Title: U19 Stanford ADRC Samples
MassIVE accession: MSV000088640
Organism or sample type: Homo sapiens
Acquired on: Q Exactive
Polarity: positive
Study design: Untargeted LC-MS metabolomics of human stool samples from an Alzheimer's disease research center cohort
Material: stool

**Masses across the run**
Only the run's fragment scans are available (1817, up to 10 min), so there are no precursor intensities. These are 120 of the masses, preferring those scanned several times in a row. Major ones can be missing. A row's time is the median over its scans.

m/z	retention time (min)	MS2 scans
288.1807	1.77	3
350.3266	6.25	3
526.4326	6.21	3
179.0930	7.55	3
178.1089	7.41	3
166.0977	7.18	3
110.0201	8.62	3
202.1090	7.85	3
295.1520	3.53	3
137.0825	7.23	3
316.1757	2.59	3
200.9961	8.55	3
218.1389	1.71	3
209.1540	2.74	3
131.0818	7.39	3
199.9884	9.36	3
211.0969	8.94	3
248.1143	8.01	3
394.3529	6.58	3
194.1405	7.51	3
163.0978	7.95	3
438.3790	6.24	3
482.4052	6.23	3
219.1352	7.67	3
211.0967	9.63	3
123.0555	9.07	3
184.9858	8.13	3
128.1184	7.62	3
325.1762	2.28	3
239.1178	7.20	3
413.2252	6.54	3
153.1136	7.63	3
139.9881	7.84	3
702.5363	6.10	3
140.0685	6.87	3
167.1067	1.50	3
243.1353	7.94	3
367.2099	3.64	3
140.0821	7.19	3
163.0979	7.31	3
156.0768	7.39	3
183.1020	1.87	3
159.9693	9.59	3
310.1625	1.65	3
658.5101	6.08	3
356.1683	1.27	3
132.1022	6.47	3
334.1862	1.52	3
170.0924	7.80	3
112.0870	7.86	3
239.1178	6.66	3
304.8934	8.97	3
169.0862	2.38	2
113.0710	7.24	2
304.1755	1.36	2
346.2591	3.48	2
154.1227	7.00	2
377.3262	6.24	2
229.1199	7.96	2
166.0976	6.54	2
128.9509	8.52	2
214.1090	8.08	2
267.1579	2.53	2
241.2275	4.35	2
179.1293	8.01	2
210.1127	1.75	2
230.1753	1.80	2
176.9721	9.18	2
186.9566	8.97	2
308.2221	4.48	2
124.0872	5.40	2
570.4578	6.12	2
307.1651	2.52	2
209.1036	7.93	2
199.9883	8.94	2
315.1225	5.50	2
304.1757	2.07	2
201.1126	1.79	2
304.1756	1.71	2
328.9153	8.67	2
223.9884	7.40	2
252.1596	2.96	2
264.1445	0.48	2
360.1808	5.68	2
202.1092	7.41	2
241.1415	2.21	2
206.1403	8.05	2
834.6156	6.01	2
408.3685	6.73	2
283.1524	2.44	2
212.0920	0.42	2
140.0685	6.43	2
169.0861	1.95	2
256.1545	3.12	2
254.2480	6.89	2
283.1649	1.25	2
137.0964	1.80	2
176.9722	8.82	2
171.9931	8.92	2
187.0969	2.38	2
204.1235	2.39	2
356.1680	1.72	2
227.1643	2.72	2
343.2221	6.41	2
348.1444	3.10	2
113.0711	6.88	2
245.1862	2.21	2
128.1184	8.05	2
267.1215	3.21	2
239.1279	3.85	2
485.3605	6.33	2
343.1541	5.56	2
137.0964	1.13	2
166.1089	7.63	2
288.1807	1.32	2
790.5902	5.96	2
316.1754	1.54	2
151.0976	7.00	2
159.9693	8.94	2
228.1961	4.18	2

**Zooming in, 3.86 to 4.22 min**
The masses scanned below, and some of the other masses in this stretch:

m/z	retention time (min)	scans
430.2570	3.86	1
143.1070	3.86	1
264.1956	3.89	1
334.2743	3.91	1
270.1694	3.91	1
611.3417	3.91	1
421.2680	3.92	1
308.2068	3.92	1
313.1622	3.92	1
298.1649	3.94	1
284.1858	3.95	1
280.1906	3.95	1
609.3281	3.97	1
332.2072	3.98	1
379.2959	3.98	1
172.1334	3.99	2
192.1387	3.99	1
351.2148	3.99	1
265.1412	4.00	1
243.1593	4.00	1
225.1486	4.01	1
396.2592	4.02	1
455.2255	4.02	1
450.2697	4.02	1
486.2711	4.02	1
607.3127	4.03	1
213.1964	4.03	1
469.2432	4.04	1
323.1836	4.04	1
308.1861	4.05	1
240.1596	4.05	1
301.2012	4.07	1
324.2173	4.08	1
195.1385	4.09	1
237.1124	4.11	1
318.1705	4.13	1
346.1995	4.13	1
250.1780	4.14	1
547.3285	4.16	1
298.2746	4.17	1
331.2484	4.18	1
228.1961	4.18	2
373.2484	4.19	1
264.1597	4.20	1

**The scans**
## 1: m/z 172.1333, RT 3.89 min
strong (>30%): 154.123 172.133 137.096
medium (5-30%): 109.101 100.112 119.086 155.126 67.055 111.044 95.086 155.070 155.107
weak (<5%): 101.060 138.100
[M+H]+ of C9H17NO2, probably gabapentin, NCC1(CC(=O)O)CCCCC1. Class: Carboxylic acids and derivatives.
Chance of each structure for C9H17NO2 [M+H]+: 84% gabapentin, NCC1(CC(=O)O)CCCCC1 | 16% none of these
Peaks: 67.055 C5H7+ | 95.086 C7H11+ (C2H7NO2 lost) | 100.112 C6H14N+ (C3H4O2 lost) | 101.060 C5H9O2+ (C4H9N lost) | 109.101 C8H13+ (CH5NO2 lost) | 119.086 C9H11+ (2 H2O + NH3 lost) | 137.096 C9H13O+ (H2O + NH3 lost) | 154.123 C9H16NO+ (H2O lost) | 155.107 C9H15O2+ (NH3 lost) | 172.133 precursor

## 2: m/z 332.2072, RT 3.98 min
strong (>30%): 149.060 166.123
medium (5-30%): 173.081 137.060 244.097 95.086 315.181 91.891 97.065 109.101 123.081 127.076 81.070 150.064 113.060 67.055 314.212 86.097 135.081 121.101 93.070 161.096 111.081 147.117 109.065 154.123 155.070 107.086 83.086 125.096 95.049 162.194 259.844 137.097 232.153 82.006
Best ion formula, uncertain: C16H30NO6+. A better scan would help confirm this.
Peaks: 67.055 C5H7+ | 81.070 C6H9+ | 83.086 C6H11+ | 86.097 C5H12N+ | 93.070 C7H9+ | 95.049 C6H7O+ | 95.086 C7H11+ | 97.065 C6H9O+ | 107.086 C8H11+ | 109.065 C7H9O+ | 109.101 C8H13+ | 111.081 C7H11O+ | 113.060 C6H9O2+ | 121.101 C9H13+ | 123.081 C8H11O+ | 125.096 C8H13O+ | 127.076 C7H11O2+ | 135.081 C9H11O+ | 137.060 C8H9O2+ | 137.097 C9H13O+ | 147.117 C11H15+ | 149.060 C9H9O2+ | 154.123 C9H16NO+ | 155.070 C8H11O3+ | 161.096 C11H13O+ | 166.123 C10H16NO+ | 173.081 C8H13O4+ | 315.181 C16H27O6+ (NH3 lost)

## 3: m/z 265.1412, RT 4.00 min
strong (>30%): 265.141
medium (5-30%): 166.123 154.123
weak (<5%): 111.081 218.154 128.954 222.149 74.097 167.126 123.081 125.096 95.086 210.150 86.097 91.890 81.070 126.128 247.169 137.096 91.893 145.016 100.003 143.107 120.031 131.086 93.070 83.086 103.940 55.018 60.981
The ion is C13H22NaO4+. This ion alone may not settle the call.

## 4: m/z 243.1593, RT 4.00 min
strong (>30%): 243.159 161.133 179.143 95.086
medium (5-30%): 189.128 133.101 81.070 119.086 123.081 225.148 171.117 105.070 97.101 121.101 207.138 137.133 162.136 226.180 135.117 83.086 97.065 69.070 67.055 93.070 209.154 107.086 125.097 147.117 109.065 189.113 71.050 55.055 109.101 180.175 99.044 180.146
Ion C13H23O4+, likely [M+H]+ of C13H22O4; structure open.
Peaks: 55.055 C4H7+ | 67.055 C5H7+ | 69.070 C5H9+ | 71.050 C4H7O+ | 81.070 C6H9+ | 83.086 C6H11+ | 93.070 C7H9+ | 95.086 C7H11+ | 97.065 C6H9O+ | 97.101 C7H13+ | 99.044 C5H7O2+ | 105.070 C8H9+ | 107.086 C8H11+ | 109.065 C7H9O+ | 109.101 C8H13+ | 119.086 C9H11+ | 121.101 C9H13+ | 123.081 C8H11O+ | 125.097 C8H13O+ | 133.101 C10H13+ | 135.117 C10H15+ | 137.133 C10H17+ | 147.117 C11H15+ | 161.133 C12H17+ | 171.117 C13H15+ | 179.143 C12H19O+ (CH2O2 + H2O lost) | 189.113 C9H17O4+ (C4H6 lost) | 189.128 C13H17O+ (3 H2O lost) | 207.138 C13H19O2+ (2 H2O lost) | 225.148 C13H21O3+ (H2O lost) | 243.159 precursor

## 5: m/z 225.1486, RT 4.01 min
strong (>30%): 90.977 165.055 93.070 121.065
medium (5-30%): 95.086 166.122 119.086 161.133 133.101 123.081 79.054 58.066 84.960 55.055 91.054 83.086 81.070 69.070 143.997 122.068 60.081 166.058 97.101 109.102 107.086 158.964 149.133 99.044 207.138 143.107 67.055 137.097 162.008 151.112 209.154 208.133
Comes out with scan 4, and the two masses fit one molecule, C13H22O4, as [M+H]+ there and [M+H-H2O]+ here. So this ion is probably C13H21O3+.
Peaks: 55.055 C4H7+ | 67.055 C5H7+ | 69.070 C5H9+ | 79.054 C6H7+ | 81.070 C6H9+ | 83.086 C6H11+ | 91.054 C7H7+ | 93.070 C7H9+ | 95.086 C7H11+ | 97.101 C7H13+ | 99.044 C5H7O2+ | 107.086 C8H11+ | 109.102 C8H13+ | 119.086 C9H11+ | 121.065 C8H9O+ | 123.081 C8H11O+ | 133.101 C10H13+ (C3H8O3 lost) | 137.097 C9H13O+ (C4H8O2 lost) | 143.107 C8H15O2+ (C5H6O lost) | 149.133 C11H17+ (C2H4O3 lost) | 151.112 C10H15O+ (C3H6O2 lost) | 161.133 C12H17+ (CH2O2 + H2O lost) | 207.138 C13H19O2+ (H2O lost)

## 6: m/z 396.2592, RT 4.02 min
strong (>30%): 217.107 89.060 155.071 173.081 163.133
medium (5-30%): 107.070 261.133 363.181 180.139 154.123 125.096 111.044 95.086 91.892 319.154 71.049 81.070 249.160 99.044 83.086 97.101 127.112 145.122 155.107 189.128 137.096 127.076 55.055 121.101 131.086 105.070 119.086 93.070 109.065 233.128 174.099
The ion is C18H38NO8+. A better scan would help confirm this.
Peaks: 55.055 C4H7+ | 71.049 C4H7O+ | 81.070 C6H9+ | 83.086 C6H11+ | 89.060 C4H9O2+ | 93.070 C7H9+ | 95.086 C7H11+ | 97.101 C7H13+ | 99.044 C5H7O2+ | 105.070 C8H9+ | 107.070 C4H11O3+ | 109.065 C7H9O+ | 111.044 C6H7O2+ | 119.086 C9H11+ | 121.101 C9H13+ | 125.096 C8H13O+ | 127.076 C7H11O2+ | 127.112 C8H15O+ | 131.086 C10H11+ | 137.096 C9H13O+ | 145.122 C8H17O2+ | 154.123 C9H16NO+ | 155.071 C8H11O3+ | 155.107 C9H15O2+ | 163.133 C8H19O3+ | 173.081 C8H13O4+ | 180.139 C11H18NO+ | 189.128 C13H17O+ | 217.107 C10H17O5+

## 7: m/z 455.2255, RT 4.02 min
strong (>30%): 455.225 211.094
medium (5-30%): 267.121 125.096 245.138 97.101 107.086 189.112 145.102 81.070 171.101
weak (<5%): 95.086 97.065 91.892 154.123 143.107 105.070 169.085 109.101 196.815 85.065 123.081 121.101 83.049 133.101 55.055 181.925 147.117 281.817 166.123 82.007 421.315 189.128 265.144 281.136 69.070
Best ion formula, uncertain: C21H36NaO9+.
Peaks: 55.055 C4H7+ | 69.070 C5H9+ | 81.070 C6H9+ | 83.049 C5H7O+ | 85.065 C5H9O+ | 95.086 C7H11+ | 97.065 C6H9O+ | 97.101 C7H13+ | 105.070 C8H9+ | 107.086 C8H11+ | 109.101 C8H13+ | 121.101 C9H13+ | 123.081 C8H11O+ | 125.096 C8H13O+ | 133.101 C10H13+ | 143.107 C8H15O2+ | 145.102 C11H13+ | 147.117 C11H15+ | 169.085 C9H13O3+ | 171.101 C9H15O3+ | 189.112 C9H17O4+ | 189.128 C13H17O+ | 211.094 C9H16NaO4+ | 245.138 C12H21O5+ | 265.144 C15H21O4+ | 267.121 C12H20NaO5+ | 281.136 C13H22NaO5+ | 455.225 precursor

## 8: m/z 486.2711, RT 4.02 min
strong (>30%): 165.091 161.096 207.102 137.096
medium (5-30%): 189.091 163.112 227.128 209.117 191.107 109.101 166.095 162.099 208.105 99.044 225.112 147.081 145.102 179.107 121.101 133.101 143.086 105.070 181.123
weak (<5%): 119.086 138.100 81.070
Ion C24H40NO9+, likely [M+NH4]+ of C24H36O9; structure open.
Peaks: 81.070 C6H9+ | 99.044 C5H7O2+ | 105.070 C8H9+ | 109.101 C8H13+ | 119.086 C9H11+ | 121.101 C9H13+ | 133.101 C10H13+ | 137.096 C9H13O+ | 143.086 C11H11+ | 145.102 C11H13+ | 147.081 C10H11O+ | 161.096 C11H13O+ | 163.112 C11H15O+ | 165.091 C10H13O2+ | 179.107 C11H15O2+ | 181.123 C11H17O2+ | 189.091 C12H13O2+ | 191.107 C12H15O2+ | 207.102 C12H15O3+ | 209.117 C12H17O3+ | 225.112 C12H17O4+ | 227.128 C12H19O4+

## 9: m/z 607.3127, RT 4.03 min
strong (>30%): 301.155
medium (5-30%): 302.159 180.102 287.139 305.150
Best ion formula, uncertain: C33H43N4O7+. Class: Tetrapyrroles and derivatives.
Peaks: 180.102 C10H14NO2+ | 287.139 C16H19N2O3+ | 301.155 C17H21N2O3+ | 305.150 C16H21N2O4+

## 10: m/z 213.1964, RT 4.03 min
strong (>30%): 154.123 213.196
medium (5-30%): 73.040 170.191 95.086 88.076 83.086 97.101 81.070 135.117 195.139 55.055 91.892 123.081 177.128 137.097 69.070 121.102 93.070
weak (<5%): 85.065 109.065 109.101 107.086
Best ion formula, uncertain: C12H25N2O+.
Peaks: 55.055 C4H7+ | 69.070 C5H9+ | 73.040 C2H5N2O+ | 81.070 C6H9+ | 83.086 C6H11+ | 85.065 C5H9O+ | 88.076 C4H10NO+ | 93.070 C7H9+ | 95.086 C7H11+ | 97.101 C7H13+ | 107.086 C8H11+ | 109.065 C7H9O+ | 109.101 C8H13+ | 121.102 C9H13+ | 135.117 C10H15+ | 154.123 C9H16NO+ (C3H9N lost) | 170.191 C11H24N+ (HNCO lost) | 213.196 precursor

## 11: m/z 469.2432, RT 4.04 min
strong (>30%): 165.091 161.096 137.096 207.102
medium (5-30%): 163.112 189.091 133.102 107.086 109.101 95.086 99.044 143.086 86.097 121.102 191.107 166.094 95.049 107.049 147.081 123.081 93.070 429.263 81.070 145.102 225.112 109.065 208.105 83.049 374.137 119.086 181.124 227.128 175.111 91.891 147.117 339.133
Comes out with scan 8, and together they fit one molecule, C24H36O9, as [M+NH4]+ there and [M+H]+ here. Going by this scan only: By mass alone: 163.112 C11H15O+, 147.117 C11H15+, 145.102 C11H13+, 143.086 C11H11+, 137.096 C9H13O+, 133.102 C10H13+, 123.081 C8H11O+, 121.102 C9H13+, 119.086 C9H11+, 109.101 C8H13+, 109.065 C7H9O+, 107.086 C8H11+, 107.049 C7H7O+, 99.044 C5H7O2+, 95.086 C7H11+, 95.049 C6H7O+, 93.070 C7H9+, 86.097 C5H12N+, 83.049 C5H7O+, 81.070 C6H9+. No formula scored well. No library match.

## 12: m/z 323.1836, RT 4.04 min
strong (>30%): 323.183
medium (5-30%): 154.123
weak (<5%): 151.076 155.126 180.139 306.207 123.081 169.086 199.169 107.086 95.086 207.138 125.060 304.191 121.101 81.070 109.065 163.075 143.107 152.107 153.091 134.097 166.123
The ion is C16H28NaO5+. This ion alone may not settle the call.

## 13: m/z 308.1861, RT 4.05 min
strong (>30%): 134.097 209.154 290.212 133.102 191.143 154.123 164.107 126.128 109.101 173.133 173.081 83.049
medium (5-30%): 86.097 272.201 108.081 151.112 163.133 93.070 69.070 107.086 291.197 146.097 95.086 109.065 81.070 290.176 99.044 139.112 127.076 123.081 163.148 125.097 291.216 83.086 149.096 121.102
Ion C17H26NO4+, likely [M+H]+ of C17H25NO4; structure open.
Chance of each structure for C17H25NO4 [M+H]+: 19% 9-Methylstreptimidone, CC=CC(C)=CC(C)C(=O)CC(O)CC1CC(=O)NC(=O)C1 | 81% none of these
Peaks: 69.070 C5H9+ | 81.070 C6H9+ | 83.049 C5H7O+ | 83.086 C6H11+ | 86.097 C5H12N+ | 93.070 C7H9+ | 95.086 C7H11+ | 99.044 C5H7O2+ | 107.086 C8H11+ | 108.081 C7H10N+ | 109.065 C7H9O+ | 109.101 C8H13+ | 121.102 C9H13+ | 123.081 C8H11O+ | 125.097 C8H13O+ | 126.128 C8H16N+ | 127.076 C7H11O2+ | 133.102 C10H13+ | 134.097 C9H12N+ | 139.112 C9H15O+ | 146.097 C10H12N+ | 149.096 C10H13O+ | 151.112 C10H15O+ | 154.123 C9H16NO+ | 163.133 C8H19O3+ | 163.148 C12H19+ | 164.107 C10H14NO+ | 173.081 C8H13O4+ | 173.133 C13H17+ | 191.143 C13H19O+ | 209.154 C13H21O2+ (C4H5NO2 lost) | 290.176 C17H24NO3+ (H2O lost)

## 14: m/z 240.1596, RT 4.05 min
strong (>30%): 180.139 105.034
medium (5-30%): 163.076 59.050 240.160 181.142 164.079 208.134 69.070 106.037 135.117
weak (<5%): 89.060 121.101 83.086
The ion is C13H22NO3+.
Peaks: 59.050 C3H7O+ | 69.070 C5H9+ | 83.086 C6H11+ | 105.034 C7H5O+ | 121.101 C9H13+ | 135.117 C10H15+ | 163.076 C10H11O2+ | 180.139 C11H18NO+ (C2H4O2 lost) | 208.134 C12H18NO2+ (CH4O lost) | 240.160 precursor

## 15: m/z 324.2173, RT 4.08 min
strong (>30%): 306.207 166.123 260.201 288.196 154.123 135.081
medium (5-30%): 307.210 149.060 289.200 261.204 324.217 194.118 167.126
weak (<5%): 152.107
Ion C18H30NO4+, likely [M+H]+ of C18H29NO4; structure open.
Peaks: 135.081 C9H11O+ | 149.060 C9H9O2+ | 152.107 C9H14NO+ | 154.123 C9H16NO+ | 166.123 C10H16NO+ | 194.118 C11H16NO2+ | 260.201 C17H26NO+ (CH2O2 + H2O lost) | 288.196 C18H26NO2+ (2 H2O lost) | 306.207 C18H28NO3+ (H2O lost) | 324.217 precursor

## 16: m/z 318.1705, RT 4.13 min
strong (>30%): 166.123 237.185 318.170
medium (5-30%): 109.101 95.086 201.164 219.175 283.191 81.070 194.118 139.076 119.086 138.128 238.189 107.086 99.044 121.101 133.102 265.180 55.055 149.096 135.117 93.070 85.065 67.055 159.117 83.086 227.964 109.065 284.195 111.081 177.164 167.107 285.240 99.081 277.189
Best ion formula, uncertain: C18H24NO4+.
Peaks: 55.055 C4H7+ | 67.055 C5H7+ | 81.070 C6H9+ | 83.086 C6H11+ | 85.065 C5H9O+ | 93.070 C7H9+ | 95.086 C7H11+ | 99.044 C5H7O2+ | 99.081 C6H11O+ | 107.086 C8H11+ | 109.065 C7H9O+ | 109.101 C8H13+ | 111.081 C7H11O+ | 119.086 C9H11+ | 121.101 C9H13+ | 133.102 C10H13+ | 135.117 C10H15+ | 138.128 C9H16N+ | 139.076 C8H11O2+ | 149.096 C10H13O+ | 159.117 C12H15+ | 166.123 C10H16NO+ | 167.107 C10H15O2+ | 177.164 C13H21+ | 194.118 C11H16NO2+ | 201.164 C15H21+ | 219.175 C15H23O+ (C3HNO3 lost) | 318.170 precursor

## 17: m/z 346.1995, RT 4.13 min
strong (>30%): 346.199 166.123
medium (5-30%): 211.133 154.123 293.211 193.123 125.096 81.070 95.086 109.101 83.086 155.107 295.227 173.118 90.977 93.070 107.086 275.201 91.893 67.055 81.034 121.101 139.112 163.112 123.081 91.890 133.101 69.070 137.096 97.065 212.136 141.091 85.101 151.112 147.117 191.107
Comes out with scan 15, and together they fit one molecule, C18H29NO4, as [M+H]+ there and [M+Na]+ here. So this ion is probably C18H29NNaO4+.
Peaks: 67.055 C5H7+ | 69.070 C5H9+ | 81.034 C5H5O+ | 81.070 C6H9+ | 83.086 C6H11+ | 85.101 C6H13+ | 93.070 C7H9+ | 95.086 C7H11+ | 97.065 C6H9O+ | 107.086 C8H11+ | 109.101 C8H13+ | 121.101 C9H13+ | 123.081 C8H11O+ | 125.096 C8H13O+ | 133.101 C10H13+ | 137.096 C9H13O+ | 139.112 C9H15O+ | 141.091 C8H13O2+ | 147.117 C11H15+ | 151.112 C10H15O+ | 154.123 C9H16NO+ | 155.107 C9H15O2+ | 163.112 C11H15O+ | 166.123 C10H16NO+ | 173.118 C9H17O3+ | 191.107 C12H15O2+ | 193.123 C12H17O2+ | 211.133 C12H19O3+ | 275.201 C18H27O2+ (H2NNaO2 lost) | 293.211 C18H29O3+ (NNaO lost) | 346.199 precursor

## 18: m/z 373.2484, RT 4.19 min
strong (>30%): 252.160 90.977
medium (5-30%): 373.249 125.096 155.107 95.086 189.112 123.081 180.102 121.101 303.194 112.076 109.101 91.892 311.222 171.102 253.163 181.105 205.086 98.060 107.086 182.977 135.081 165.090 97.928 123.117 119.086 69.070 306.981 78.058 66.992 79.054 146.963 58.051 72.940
By mass alone: 171.102 C9H15O3+, 155.107 C9H15O2+, 135.081 C9H11O+, 125.096 C8H13O+, 123.117 C9H15+, 123.081 C8H11O+, 121.101 C9H13+, 119.086 C9H11+, 112.076 C6H10NO+, 109.101 C8H13+, 107.086 C8H11+, 98.060 C5H8NO+, 95.086 C7H11+, 79.054 C6H7+, 69.070 C5H9+. No formula scored well. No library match.

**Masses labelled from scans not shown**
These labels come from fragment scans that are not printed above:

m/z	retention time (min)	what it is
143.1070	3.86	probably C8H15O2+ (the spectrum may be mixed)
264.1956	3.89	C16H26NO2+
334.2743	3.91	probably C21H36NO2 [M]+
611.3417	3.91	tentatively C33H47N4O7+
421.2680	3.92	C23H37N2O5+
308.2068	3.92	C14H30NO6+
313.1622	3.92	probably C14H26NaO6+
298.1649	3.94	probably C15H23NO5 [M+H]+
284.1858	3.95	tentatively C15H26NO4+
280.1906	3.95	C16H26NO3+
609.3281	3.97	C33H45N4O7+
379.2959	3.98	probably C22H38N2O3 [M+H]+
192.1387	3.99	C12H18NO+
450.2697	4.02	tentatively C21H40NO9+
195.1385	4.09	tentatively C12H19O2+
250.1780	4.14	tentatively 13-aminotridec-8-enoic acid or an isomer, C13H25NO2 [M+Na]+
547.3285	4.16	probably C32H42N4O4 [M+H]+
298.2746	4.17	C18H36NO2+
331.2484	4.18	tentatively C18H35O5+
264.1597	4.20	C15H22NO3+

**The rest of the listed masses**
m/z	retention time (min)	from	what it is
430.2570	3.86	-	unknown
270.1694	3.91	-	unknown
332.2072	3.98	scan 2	tentatively C16H30NO6+
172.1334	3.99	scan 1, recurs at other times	likely gabapentin, C9H17NO2 [M+H]+ (perhaps background, or a peak's tail)
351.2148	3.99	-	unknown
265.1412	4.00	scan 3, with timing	probably [M+Na]+ of the molecule that gives 243.1593 (C13H22O4)
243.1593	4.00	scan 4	probably C13H22O4 [M+H]+
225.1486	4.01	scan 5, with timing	probably [M+H-H2O]+ of the molecule that gives 243.1593 (C13H22O4)
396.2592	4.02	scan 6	probably C18H38NO8+
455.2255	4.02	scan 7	tentatively C21H36NaO9+
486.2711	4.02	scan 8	probably C24H36O9 [M+NH4]+
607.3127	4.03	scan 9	tentatively C33H43N4O7+
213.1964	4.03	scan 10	tentatively C12H25N2O+
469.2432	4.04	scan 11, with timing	probably [M+H]+ of the molecule that gives 486.2711 (C24H36O9)
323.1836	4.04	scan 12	probably C16H28NaO5+
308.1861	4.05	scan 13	probably C17H25NO4 [M+H]+
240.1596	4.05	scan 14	C13H22NO3+
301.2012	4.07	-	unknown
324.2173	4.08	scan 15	probably C18H29NO4 [M+H]+
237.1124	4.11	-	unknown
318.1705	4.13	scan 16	tentatively C18H24NO4+
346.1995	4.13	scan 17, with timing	probably [M+Na]+ of the molecule that gives 324.2173 (C18H29NO4)
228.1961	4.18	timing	probably [M+H]+ of the molecule that gives 250.1780 (tentatively 13-aminotridec-8-enoic acid or an isomer)
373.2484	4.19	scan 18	unknown

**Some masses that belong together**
- At 4.00 min, 3 masses probably come from one molecule, C13H22O4: 243.1593 [M+H]+, 265.1412 [M+Na]+ and 225.1486 [M+H-H2O]+.
- At 4.02 min, 2 masses probably come from one molecule, C24H36O9: 486.2711 [M+NH4]+ and 469.2432 [M+H]+.
- At 4.08 min, 2 masses probably come from one molecule, C18H29NO4: 324.2173 [M+H]+ and 346.1995 [M+Na]+.
- At 4.14 min, 2 masses probably come from one molecule, tentatively 13-aminotridec-8-enoic acid or an isomer (C13H25NO2): 250.1780 [M+Na]+ and 228.1961 [M+H]+.